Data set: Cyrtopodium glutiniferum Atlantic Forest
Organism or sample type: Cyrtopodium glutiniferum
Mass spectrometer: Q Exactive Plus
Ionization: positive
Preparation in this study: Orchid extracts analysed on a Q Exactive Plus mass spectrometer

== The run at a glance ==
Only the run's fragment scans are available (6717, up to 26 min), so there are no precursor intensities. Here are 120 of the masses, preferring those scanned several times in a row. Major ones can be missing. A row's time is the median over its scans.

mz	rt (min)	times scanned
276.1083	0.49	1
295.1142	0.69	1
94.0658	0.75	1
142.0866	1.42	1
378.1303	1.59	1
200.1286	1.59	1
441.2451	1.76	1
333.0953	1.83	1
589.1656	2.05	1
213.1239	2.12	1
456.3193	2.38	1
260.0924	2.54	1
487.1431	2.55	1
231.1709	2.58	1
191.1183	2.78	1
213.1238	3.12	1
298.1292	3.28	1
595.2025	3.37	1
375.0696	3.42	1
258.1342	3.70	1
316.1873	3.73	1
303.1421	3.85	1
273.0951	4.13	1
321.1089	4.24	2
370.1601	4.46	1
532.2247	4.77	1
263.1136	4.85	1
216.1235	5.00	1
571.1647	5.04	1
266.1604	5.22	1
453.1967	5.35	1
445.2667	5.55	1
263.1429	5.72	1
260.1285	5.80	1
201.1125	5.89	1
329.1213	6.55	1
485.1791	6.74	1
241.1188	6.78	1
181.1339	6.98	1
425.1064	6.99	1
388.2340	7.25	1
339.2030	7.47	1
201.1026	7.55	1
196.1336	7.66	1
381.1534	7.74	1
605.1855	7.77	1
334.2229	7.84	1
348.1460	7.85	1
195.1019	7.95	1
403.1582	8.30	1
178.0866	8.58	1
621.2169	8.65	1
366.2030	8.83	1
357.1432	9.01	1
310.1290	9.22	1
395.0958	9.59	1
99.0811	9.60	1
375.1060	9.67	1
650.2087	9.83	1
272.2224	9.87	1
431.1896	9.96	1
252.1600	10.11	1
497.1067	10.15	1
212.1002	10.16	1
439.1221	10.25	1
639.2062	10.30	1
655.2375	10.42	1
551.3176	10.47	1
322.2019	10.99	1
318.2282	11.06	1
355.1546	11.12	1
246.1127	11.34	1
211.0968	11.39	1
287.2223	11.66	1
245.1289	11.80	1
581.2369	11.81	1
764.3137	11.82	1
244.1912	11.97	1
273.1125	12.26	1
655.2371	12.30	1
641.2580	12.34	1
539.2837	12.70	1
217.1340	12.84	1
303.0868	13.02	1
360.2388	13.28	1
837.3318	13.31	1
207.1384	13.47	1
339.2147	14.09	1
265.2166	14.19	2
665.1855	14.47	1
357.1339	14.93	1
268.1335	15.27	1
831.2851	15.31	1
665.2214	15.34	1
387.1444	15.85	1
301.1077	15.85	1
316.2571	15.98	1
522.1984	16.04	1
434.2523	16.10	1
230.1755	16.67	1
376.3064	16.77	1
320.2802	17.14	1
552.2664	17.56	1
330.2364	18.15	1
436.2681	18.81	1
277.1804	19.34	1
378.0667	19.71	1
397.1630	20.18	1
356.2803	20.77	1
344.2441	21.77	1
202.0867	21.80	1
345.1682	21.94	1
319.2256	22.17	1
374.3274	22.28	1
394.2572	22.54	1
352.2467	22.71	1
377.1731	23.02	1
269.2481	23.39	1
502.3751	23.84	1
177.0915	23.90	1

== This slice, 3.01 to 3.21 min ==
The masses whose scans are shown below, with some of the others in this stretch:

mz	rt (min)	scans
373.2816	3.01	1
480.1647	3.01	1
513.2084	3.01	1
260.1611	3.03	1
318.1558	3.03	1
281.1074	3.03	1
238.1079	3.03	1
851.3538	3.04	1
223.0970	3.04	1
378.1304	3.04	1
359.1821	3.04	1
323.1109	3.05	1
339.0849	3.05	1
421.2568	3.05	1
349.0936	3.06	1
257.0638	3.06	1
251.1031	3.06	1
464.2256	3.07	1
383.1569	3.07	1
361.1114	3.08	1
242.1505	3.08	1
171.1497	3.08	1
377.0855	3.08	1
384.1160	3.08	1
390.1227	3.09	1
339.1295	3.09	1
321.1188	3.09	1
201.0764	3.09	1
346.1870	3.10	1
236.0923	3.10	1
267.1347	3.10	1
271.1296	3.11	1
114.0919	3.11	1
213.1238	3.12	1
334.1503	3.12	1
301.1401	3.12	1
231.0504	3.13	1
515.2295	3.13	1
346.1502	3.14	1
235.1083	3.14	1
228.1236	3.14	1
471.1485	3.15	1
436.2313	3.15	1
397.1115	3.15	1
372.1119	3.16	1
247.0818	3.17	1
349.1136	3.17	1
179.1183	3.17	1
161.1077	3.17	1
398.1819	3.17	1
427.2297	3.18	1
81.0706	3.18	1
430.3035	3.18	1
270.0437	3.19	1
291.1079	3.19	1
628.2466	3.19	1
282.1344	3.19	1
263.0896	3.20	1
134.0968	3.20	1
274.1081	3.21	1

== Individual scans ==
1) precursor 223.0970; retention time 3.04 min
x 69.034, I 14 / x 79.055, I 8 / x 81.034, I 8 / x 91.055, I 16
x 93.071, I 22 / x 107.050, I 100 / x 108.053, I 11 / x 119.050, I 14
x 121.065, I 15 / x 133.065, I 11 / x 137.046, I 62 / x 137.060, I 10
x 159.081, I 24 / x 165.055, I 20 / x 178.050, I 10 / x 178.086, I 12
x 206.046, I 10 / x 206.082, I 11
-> C12H15O4+; most likely C12H14O4 as [M+H]+. No structure assigned.
Peak formulas, by exact mass:
  m/z 69.034 C4H5O+
  m/z 79.055 C6H7+
  m/z 81.034 C5H5O+
  m/z 91.055 C7H7+
  m/z 93.071 C7H9+
  m/z 107.050 C7H7O+
  m/z 119.050 C8H7O+
  m/z 121.065 C8H9O+
  m/z 133.065 C9H9O+ (C3H6O3 lost)
  m/z 137.060 C8H9O2+ (C4H6O2 lost)
  m/z 159.081 C11H11O+ (CH2O2 + H2O lost)
  m/z 165.055 C9H9O3+ (C3H6O lost)

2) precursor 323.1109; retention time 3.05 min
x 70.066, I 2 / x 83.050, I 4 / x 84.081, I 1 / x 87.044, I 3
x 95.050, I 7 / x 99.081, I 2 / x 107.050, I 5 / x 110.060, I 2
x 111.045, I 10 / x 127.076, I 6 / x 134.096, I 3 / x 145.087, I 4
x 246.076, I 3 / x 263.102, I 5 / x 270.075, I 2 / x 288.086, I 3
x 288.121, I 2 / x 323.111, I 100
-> Small ions: 145.087 C7H13O3+, 127.076 C7H11O2+, 111.045 C6H7O2+, 110.060 C6H8NO+, 107.050 C7H7O+, 99.081 C6H11O+, 95.050 C6H7O+, 87.044 C4H7O2+, 84.081 C5H10N+, 83.050 C5H7O+, 70.066 C4H8N+. Commonly read as 70.066 (proline immonium), though other structures fit.

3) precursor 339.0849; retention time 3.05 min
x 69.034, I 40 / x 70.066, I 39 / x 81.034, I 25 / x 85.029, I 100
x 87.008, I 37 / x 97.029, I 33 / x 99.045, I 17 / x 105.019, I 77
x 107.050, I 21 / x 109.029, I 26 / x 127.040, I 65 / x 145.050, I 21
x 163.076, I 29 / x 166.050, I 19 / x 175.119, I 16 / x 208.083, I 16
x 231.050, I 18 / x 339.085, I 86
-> Small ions: 145.050 C6H9O4+, 127.040 C6H7O3+, 109.029 C6H5O2+, 107.050 C7H7O+, 105.019 C3H5O4+, 99.045 C5H7O2+, 97.029 C5H5O2+, 87.008 C3H3O3+, 85.029 C4H5O2+, 81.034 C5H5O+.

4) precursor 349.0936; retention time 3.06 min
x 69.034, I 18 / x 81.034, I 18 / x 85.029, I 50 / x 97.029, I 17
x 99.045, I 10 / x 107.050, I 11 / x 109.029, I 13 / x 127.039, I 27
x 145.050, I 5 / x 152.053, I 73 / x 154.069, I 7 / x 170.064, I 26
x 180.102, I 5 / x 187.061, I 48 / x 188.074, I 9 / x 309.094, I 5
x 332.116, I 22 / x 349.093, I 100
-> Small ions: 127.039 C6H7O3+, 109.029 C6H5O2+, 107.050 C7H7O+, 99.045 C5H7O2+, 97.029 C5H5O2+, 85.029 C4H5O2+, 81.034 C5H5O+.

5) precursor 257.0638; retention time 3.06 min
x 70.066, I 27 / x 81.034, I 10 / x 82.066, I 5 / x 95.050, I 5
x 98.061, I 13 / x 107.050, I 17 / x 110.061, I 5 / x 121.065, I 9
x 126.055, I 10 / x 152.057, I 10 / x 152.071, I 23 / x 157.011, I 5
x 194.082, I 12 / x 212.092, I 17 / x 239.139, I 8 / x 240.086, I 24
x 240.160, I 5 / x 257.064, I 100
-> Small ions: 110.061 C6H8NO+, 107.050 C7H7O+, 98.061 C5H8NO+, 95.050 C6H7O+, 82.066 C5H8N+, 81.034 C5H5O+.

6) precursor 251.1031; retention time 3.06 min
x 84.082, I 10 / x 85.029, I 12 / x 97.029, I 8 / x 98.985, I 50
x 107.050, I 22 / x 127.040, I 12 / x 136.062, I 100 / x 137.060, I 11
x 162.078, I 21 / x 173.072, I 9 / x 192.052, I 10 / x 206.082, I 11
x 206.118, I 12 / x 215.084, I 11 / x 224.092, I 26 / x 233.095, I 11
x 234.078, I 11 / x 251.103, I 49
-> Composition C12H15N2O4+; not identified further. This ion alone may not settle the call.

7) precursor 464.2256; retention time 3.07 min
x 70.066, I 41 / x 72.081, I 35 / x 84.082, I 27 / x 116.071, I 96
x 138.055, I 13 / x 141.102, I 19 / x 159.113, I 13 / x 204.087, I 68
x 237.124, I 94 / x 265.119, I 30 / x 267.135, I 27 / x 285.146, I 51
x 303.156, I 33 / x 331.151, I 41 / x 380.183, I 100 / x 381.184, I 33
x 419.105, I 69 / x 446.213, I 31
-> C19H34N3O10+; most likely C19H33N3O10 as [M+H]+. No structure assigned.
Structure candidates for C19H33N3O10 [M+H]+, most likely first:
  CC(C)C(NC(=O)C(CO)NCC(=O)C(O)C(O)C(O)CO)C(=O)N1CCCC1C(=O)O (in silico): 10%
  other: 90%
Peak formulas, by exact mass:
  m/z 70.066 C4H8N+
  m/z 72.081 C4H10N+
  m/z 84.082 C5H10N+
  m/z 116.071 C5H10NO2+
  m/z 138.055 C7H8NO2+
  m/z 141.102 C7H13N2O+
  m/z 159.113 C7H15N2O2+
  m/z 204.087 C8H14NO5+
  m/z 237.124 C12H17N2O3+
  m/z 267.135 C13H19N2O4+
  m/z 285.146 C13H21N2O5+
  m/z 303.156 C13H23N2O6+
  m/z 380.183 C18H26N3O6+

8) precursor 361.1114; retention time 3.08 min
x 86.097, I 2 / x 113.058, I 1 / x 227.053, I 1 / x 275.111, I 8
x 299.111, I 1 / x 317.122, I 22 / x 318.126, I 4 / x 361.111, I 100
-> Precursor loses CO2 to 317.122, C3H2O3 to 275.111. Small ions: 86.097 C5H12N+.

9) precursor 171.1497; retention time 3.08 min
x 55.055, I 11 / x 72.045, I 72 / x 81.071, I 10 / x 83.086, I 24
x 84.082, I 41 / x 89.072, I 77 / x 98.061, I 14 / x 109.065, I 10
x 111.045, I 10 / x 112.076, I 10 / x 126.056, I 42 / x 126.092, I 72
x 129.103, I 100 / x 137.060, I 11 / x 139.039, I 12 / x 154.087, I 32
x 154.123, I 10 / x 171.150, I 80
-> C9H19N2O+; most likely C9H18N2O as [M+H]+. No structure assigned.
Peak formulas, by exact mass:
  m/z 55.055 C4H7+
  m/z 72.045 C3H6NO+ (C6H13N lost)
  m/z 81.071 C6H9+ (C3H10N2O lost)
  m/z 83.086 C6H11+ (C3H8N2O lost)
  m/z 84.082 C5H10N+ (C4H9NO lost)
  m/z 89.072 C3H9N2O+ (C6H10 lost)
  m/z 98.061 C5H8NO+ (C4H11N lost)
  m/z 112.076 C6H10NO+ (C3H9N lost)
  m/z 126.092 C7H12NO+ (C2H7N lost)
  m/z 129.103 C6H13N2O+ (C3H6 lost)
  m/z 154.123 C9H16NO+ (NH3 lost)
  m/z 171.150 precursor

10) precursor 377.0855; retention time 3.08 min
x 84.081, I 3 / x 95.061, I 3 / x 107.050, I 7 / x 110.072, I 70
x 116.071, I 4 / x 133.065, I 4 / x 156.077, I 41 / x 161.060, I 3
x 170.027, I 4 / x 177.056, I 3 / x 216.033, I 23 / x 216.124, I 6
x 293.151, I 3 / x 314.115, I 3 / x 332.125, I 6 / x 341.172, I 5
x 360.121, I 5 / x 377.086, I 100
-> Composition C13H22KO10+; not identified further. This ion alone may not settle the call.

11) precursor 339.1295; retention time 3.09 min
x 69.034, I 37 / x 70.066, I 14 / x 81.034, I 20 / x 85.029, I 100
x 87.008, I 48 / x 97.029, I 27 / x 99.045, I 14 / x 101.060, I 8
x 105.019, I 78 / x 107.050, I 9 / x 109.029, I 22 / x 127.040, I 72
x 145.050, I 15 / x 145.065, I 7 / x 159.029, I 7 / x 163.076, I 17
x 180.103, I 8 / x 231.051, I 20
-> Small ions: 145.050 C6H9O4+, 127.040 C6H7O3+, 109.029 C6H5O2+, 107.050 C7H7O+, 105.019 C3H5O4+, 101.060 C5H9O2+, 99.045 C5H7O2+, 97.029 C5H5O2+, 87.008 C3H3O3+, 85.029 C4H5O2+, 81.034 C5H5O+, 70.066 C4H8N+, 69.034 C4H5O+.

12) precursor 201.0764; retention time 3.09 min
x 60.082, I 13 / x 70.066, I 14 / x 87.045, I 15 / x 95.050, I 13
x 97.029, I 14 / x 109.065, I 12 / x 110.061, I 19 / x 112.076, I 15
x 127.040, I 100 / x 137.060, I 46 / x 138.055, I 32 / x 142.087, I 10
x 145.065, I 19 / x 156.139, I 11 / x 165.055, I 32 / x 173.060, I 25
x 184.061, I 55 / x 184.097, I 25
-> Precursor loses 2 H2O to 165.055, CH2O2 + H2O to 137.060. Small ions: 127.040 C6H7O3+, 110.061 C6H8NO+, 109.065 C7H9O+, 97.029 C5H5O2+, 95.050 C6H7O+, 87.045 C4H7O2+.

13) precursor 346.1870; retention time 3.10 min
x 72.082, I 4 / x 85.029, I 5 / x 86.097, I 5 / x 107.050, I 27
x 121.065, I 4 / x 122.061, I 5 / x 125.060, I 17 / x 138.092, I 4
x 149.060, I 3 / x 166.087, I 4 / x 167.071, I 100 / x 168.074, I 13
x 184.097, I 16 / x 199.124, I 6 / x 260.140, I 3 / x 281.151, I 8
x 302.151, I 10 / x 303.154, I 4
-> C16H28NO7+; most likely C16H24O7 as [M+NH4]+. No structure assigned.
Peak formulas, by exact mass:
  m/z 85.029 C4H5O2+
  m/z 107.050 C7H7O+
  m/z 121.065 C8H9O+
  m/z 125.060 C7H9O2+
  m/z 166.087 C9H12NO2+
  m/z 167.071 C9H11O3+
  m/z 184.097 C9H14NO3+

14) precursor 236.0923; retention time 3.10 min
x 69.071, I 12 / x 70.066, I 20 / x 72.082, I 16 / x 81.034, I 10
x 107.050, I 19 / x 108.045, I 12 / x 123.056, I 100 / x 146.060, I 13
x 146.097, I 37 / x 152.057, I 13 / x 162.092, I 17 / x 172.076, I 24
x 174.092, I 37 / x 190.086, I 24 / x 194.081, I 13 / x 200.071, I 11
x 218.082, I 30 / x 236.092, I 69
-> C12H14NO4+; most likely C12H13NO4 as [M+H]+. No structure assigned.
Peak formulas, by exact mass:
  m/z 69.071 C5H9+
  m/z 70.066 C4H8N+
  m/z 72.082 C4H10N+
  m/z 81.034 C5H5O+
  m/z 107.050 C7H7O+
  m/z 108.045 C6H6NO+
  m/z 146.097 C10H12N+ (C2H2O4 lost)
  m/z 162.092 C10H12NO+ (C2H2O3 lost)
  m/z 172.076 C11H10NO+ (CH2O2 + H2O lost)
  m/z 174.092 C11H12NO+ (CH2O3 lost)
  m/z 190.086 C11H12NO2+ (CH2O2 lost)
  m/z 194.081 C10H12NO3+ (C2H2O lost)
  m/z 200.071 C12H10NO2+ (2 H2O lost)
  m/z 218.082 C12H12NO3+ (H2O lost)
  m/z 236.092 precursor

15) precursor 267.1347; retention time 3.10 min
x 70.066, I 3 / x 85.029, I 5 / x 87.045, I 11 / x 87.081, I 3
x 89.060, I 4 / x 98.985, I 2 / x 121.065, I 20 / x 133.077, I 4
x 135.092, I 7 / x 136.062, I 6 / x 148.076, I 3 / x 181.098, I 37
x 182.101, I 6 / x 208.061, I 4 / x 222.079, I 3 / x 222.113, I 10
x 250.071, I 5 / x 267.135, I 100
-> Best ion formula, uncertain: C13H19N2O4+.
Peak formulas, by exact mass:
  m/z 70.066 C4H8N+
  m/z 85.029 C4H5O2+
  m/z 87.045 C4H7O2+
  m/z 87.081 C5H11O+
  m/z 89.060 C4H9O2+
  m/z 121.065 C8H9O+
  m/z 133.077 C8H9N2+
  m/z 135.092 C8H11N2+
  m/z 136.062 C4H10NO4+
  m/z 148.076 C9H10NO+
  m/z 181.098 C9H13N2O2+ (C4H6O2 lost)
  m/z 208.061 C10H10NO4+ (C3H9N lost)
  m/z 222.113 C12H16NO3+ (CH3NO lost)
  m/z 267.135 precursor

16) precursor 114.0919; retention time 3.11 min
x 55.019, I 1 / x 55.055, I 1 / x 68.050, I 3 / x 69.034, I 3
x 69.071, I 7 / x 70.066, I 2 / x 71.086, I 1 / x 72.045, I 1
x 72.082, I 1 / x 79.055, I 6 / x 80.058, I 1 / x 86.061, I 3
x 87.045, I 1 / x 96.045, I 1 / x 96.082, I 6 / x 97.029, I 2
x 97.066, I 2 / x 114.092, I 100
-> C6H12NO+; most likely C6H11NO as [M+H]+. No structure assigned.
Structure candidates for C6H11NO [M+H]+, most likely first:
  Caprolactam, OC1=NCCCCC1: 13%
  3-iminohexan-2-one, CCCC(=N)C(C)=O: 11%
  1-imino-4-methylpentan-2-one, CC(C)CC(=O)C=N: 3%
  other: 73%
Peak formulas, by exact mass:
  m/z 55.019 C3H3O+ (C3H9N lost)
  m/z 55.055 C4H7+ (C2H5NO lost)
  m/z 68.050 C4H6N+ (C2H6O lost)
  m/z 69.034 C4H5O+ (C2H7N lost)
  m/z 69.071 C5H9+ (CH3NO lost)
  m/z 70.066 C4H8N+ (C2H4O lost)
  m/z 71.086 C5H11+ (HNCO lost)
  m/z 72.045 C3H6NO+ (C3H6 lost)
  m/z 72.082 C4H10N+ (C2H2O lost)
  m/z 79.055 C6H7+ (H2O + NH3 lost)
  m/z 86.061 C4H8NO+ (C2H4 lost)
  m/z 96.082 C6H10N+ (H2O lost)
  m/z 97.066 C6H9O+ (NH3 lost)
  m/z 114.092 precursor

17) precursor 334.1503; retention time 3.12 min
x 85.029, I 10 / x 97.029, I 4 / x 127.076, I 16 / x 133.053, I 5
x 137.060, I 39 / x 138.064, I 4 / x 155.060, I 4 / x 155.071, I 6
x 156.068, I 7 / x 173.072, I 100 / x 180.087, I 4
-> C14H24NO8+; most likely C14H20O8 as [M+NH4]+. No structure assigned. Some main peaks are unassigned, so the spectrum may be mixed.

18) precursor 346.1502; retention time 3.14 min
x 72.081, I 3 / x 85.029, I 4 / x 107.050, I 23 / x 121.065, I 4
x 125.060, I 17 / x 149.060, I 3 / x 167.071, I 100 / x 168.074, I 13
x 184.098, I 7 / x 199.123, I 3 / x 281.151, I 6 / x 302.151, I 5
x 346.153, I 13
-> C15H24NO8+; most likely C15H20O8 as [M+NH4]+. No structure assigned.
Peak formulas, by exact mass:
  m/z 107.050 C7H7O+
  m/z 121.065 C8H9O+
  m/z 125.060 C7H9O2+
  m/z 167.071 C9H11O3+
  m/z 184.098 C9H14NO3+
  m/z 346.153 precursor

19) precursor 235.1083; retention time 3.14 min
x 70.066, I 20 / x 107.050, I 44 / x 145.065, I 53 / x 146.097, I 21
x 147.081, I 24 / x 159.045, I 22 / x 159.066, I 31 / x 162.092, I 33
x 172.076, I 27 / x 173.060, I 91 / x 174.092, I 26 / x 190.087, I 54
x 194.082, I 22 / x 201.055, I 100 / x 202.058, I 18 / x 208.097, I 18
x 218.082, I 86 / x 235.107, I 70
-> Precursor loses NH3 to 218.082, HCN to 208.097, CH3NO to 190.087. Candidate ion formulas, none certain: C12H15N2O3+ 0.91. If right, neutral C12H14N2O3, [M+H]+. If C12H15N2O3+: fragments: 218.082 C12H12NO3+, 208.097 C11H14NO3+, 194.082 C10H12NO3+, 190.087 C11H12NO2+, 174.092 C11H12NO+, 173.060 C11H9O2+, 172.076 C11H10NO+, 162.092 C10H12NO+, 159.045 C10H7O2+, 147.081 C10H11O+, 146.097 C10H12N+, 145.065 C10H9O+, 107.050 C7H7O+, 70.066 C4H8N+.

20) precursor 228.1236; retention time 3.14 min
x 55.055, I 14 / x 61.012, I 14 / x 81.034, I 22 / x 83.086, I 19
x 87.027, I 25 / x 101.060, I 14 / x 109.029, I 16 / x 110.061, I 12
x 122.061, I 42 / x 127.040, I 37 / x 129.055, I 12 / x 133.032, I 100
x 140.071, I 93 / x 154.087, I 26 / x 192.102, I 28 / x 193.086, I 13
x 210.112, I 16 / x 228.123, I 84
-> Best ion formula, uncertain: C11H18NO4+.
Peak formulas, by exact mass:
  m/z 55.055 C4H7+
  m/z 81.034 C5H5O+
  m/z 83.086 C6H11+
  m/z 101.060 C5H9O2+
  m/z 109.029 C6H5O2+
  m/z 110.061 C6H8NO+
  m/z 122.061 C7H8NO+
  m/z 127.040 C6H7O3+
  m/z 129.055 C6H9O3+ (C5H9NO lost)
  m/z 140.071 C7H10NO2+ (C4H8O2 lost)
  m/z 154.087 C8H12NO2+ (C3H6O2 lost)
  m/z 192.102 C11H14NO2+ (2 H2O lost)
  m/z 228.123 precursor

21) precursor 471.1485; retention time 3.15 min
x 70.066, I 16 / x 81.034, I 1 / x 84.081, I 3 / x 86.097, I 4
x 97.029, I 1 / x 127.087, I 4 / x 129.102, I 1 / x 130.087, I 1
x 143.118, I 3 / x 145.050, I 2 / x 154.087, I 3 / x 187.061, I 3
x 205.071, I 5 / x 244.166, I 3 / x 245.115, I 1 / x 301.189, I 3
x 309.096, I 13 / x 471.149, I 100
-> Precursor loses C6H10O5 to 309.096. Small ions: 154.087 C8H12NO2+, 130.087 C6H12NO2+, 127.087 C6H11N2O+, 97.029 C5H5O2+, 86.097 C5H12N+, 84.081 C5H10N+, 81.034 C5H5O+, 70.066 C4H8N+. Commonly read as 86.097 (leucine or isoleucine immonium), 84.081 (lysine or pipecolate immonium), 70.066 (proline immonium), though other structures fit.

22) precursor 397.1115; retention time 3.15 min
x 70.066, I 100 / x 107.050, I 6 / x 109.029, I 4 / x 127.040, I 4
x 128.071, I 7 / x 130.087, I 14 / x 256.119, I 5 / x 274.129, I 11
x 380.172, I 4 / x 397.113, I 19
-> Small ions: 130.087 C6H12NO2+, 128.071 C6H10NO2+, 107.050 C7H7O+, 70.066 C4H8N+. Commonly read as 70.066 (proline immonium), though other structures fit.

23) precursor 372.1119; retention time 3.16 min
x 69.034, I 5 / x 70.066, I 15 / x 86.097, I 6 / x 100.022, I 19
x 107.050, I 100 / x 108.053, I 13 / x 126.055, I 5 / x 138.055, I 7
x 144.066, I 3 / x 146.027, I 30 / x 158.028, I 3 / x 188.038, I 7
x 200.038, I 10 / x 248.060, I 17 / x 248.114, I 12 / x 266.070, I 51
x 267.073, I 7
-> Best ion formula, uncertain: C16H22NO7S+.
Peak formulas, by exact mass:
  m/z 69.034 C4H5O+
  m/z 70.066 C4H8N+
  m/z 86.097 C5H12N+
  m/z 100.022 C4H6NS+
  m/z 107.050 C7H7O+
  m/z 126.055 C6H8NO2+
  m/z 138.055 C7H8NO2+
  m/z 146.027 C5H8NO2S+
  m/z 188.038 C7H10NO3S+
  m/z 248.060 C9H14NO5S+
  m/z 248.114 C10H18NO6+

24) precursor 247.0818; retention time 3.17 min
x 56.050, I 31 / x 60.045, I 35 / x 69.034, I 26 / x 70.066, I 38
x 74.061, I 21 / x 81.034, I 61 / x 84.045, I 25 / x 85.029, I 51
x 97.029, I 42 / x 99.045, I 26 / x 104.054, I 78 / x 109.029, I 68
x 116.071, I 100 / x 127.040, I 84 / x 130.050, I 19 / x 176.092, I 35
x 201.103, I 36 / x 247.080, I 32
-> Precursor loses C6H10O5 to 85.029. Small ions: 130.050 C5H8NO3+, 127.040 C6H7O3+, 116.071 C5H10NO2+, 109.029 C6H5O2+, 99.045 C5H7O2+, 97.029 C5H5O2+, 85.029 C4H5O2+, 84.045 C4H6NO+, 81.034 C5H5O+, 74.061 C3H8NO+, 69.034 C4H5O+. Commonly read as 84.045 (glutamate or glutamine fragment), though other structures fit.

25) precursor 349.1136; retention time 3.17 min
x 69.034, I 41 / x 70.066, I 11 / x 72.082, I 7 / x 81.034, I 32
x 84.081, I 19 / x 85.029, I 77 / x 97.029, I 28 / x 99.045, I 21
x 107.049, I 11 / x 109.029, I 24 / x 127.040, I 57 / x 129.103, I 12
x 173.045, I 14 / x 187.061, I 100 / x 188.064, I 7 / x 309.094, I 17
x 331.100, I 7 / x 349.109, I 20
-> Precursor loses C6H10O5 to 187.061. Small ions: 129.103 C6H13N2O+, 127.040 C6H7O3+, 109.029 C6H5O2+, 99.045 C5H7O2+, 97.029 C5H5O2+, 85.029 C4H5O2+, 84.081 C5H10N+, 81.034 C5H5O+, 72.082 C4H10N+, 70.066 C4H8N+, 69.034 C4H5O+. Commonly read as 84.081 (lysine or pipecolate immonium), though other structures fit.

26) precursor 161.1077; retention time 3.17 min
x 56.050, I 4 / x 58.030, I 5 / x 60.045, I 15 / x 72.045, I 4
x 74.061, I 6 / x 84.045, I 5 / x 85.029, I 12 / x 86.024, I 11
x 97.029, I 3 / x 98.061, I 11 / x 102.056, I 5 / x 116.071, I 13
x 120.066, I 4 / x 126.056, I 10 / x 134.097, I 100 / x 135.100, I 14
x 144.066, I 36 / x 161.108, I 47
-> Best ion formula, uncertain: C10H13N2+.

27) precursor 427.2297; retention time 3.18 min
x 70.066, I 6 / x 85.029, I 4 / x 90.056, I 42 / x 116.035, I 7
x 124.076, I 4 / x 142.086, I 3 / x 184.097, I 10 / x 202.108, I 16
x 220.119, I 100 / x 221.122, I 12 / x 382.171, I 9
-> Small ions: 116.035 C4H6NO3+, 90.056 C3H8NO2+. Candidate ion formulas, none certain: C17H35N2O10+ 0.27.

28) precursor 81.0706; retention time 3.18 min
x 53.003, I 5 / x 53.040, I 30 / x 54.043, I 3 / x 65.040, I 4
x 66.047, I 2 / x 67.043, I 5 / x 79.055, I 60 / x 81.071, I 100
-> Precursor loses C2H4 to 53.040. Small ions: 79.055 C6H7+.

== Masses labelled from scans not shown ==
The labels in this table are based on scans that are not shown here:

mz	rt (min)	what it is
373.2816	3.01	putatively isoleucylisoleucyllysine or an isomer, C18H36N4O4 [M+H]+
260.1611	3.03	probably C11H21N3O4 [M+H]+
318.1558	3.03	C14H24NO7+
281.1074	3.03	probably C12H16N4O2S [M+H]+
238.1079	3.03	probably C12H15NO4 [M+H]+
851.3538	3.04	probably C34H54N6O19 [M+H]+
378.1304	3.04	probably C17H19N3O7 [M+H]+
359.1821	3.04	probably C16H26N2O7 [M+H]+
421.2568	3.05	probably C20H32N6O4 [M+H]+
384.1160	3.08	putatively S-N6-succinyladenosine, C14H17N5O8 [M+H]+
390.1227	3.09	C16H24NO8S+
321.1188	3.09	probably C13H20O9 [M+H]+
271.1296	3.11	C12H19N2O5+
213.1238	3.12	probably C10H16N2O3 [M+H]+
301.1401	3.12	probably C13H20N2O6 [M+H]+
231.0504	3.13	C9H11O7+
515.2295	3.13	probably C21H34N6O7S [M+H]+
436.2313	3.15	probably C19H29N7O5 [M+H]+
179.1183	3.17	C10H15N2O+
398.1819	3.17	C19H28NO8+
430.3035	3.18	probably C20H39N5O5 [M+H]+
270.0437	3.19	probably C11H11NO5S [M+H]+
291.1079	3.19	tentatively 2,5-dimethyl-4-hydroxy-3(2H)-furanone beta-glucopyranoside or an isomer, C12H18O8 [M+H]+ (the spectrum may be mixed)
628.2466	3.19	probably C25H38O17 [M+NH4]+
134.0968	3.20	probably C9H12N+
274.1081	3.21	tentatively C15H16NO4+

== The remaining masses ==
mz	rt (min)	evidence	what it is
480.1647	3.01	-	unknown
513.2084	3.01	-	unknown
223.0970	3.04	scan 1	probably C12H14O4 [M+H]+
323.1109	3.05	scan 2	unknown
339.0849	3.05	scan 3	unknown
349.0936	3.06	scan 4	unknown
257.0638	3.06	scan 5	unknown
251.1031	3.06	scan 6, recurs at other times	probably C12H15N2O4+ (perhaps background, or a peak's tail)
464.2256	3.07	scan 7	probably C19H33N3O10 [M+H]+
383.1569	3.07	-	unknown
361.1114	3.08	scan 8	unknown
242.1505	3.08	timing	probably [M+H-H2O]+ of the molecule that gives 260.1611 (C11H21N3O4)
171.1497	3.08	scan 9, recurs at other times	probably C9H18N2O [M+H]+ (perhaps background, or a peak's tail)
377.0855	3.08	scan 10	probably C13H22KO10+
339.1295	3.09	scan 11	unknown
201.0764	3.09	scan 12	unknown
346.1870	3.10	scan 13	probably C16H24O7 [M+NH4]+
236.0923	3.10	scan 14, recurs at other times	probably C12H13NO4 [M+H]+ (perhaps background, or a peak's tail)
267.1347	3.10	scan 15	tentatively C13H19N2O4+
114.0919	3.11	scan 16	probably C6H11NO [M+H]+
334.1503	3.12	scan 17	probably C14H20O8 [M+NH4]+ (the spectrum may be mixed)
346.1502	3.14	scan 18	probably C15H20O8 [M+NH4]+
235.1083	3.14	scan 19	unknown
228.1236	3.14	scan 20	tentatively C11H18NO4+
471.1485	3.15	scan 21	unknown
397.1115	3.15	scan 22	unknown
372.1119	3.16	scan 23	tentatively C16H22NO7S+
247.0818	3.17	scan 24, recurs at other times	unknown (perhaps background, or a peak's tail)
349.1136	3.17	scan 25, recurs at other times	unknown (perhaps background, or a peak's tail)
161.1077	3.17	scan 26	tentatively C10H13N2+
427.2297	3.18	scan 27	unknown
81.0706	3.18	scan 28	unknown
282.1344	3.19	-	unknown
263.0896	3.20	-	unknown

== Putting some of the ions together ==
- At 3.03 min, 2 masses probably come from one molecule, C11H21N3O4: 260.1611 [M+H]+ and 242.1505 [M+H-H2O]+.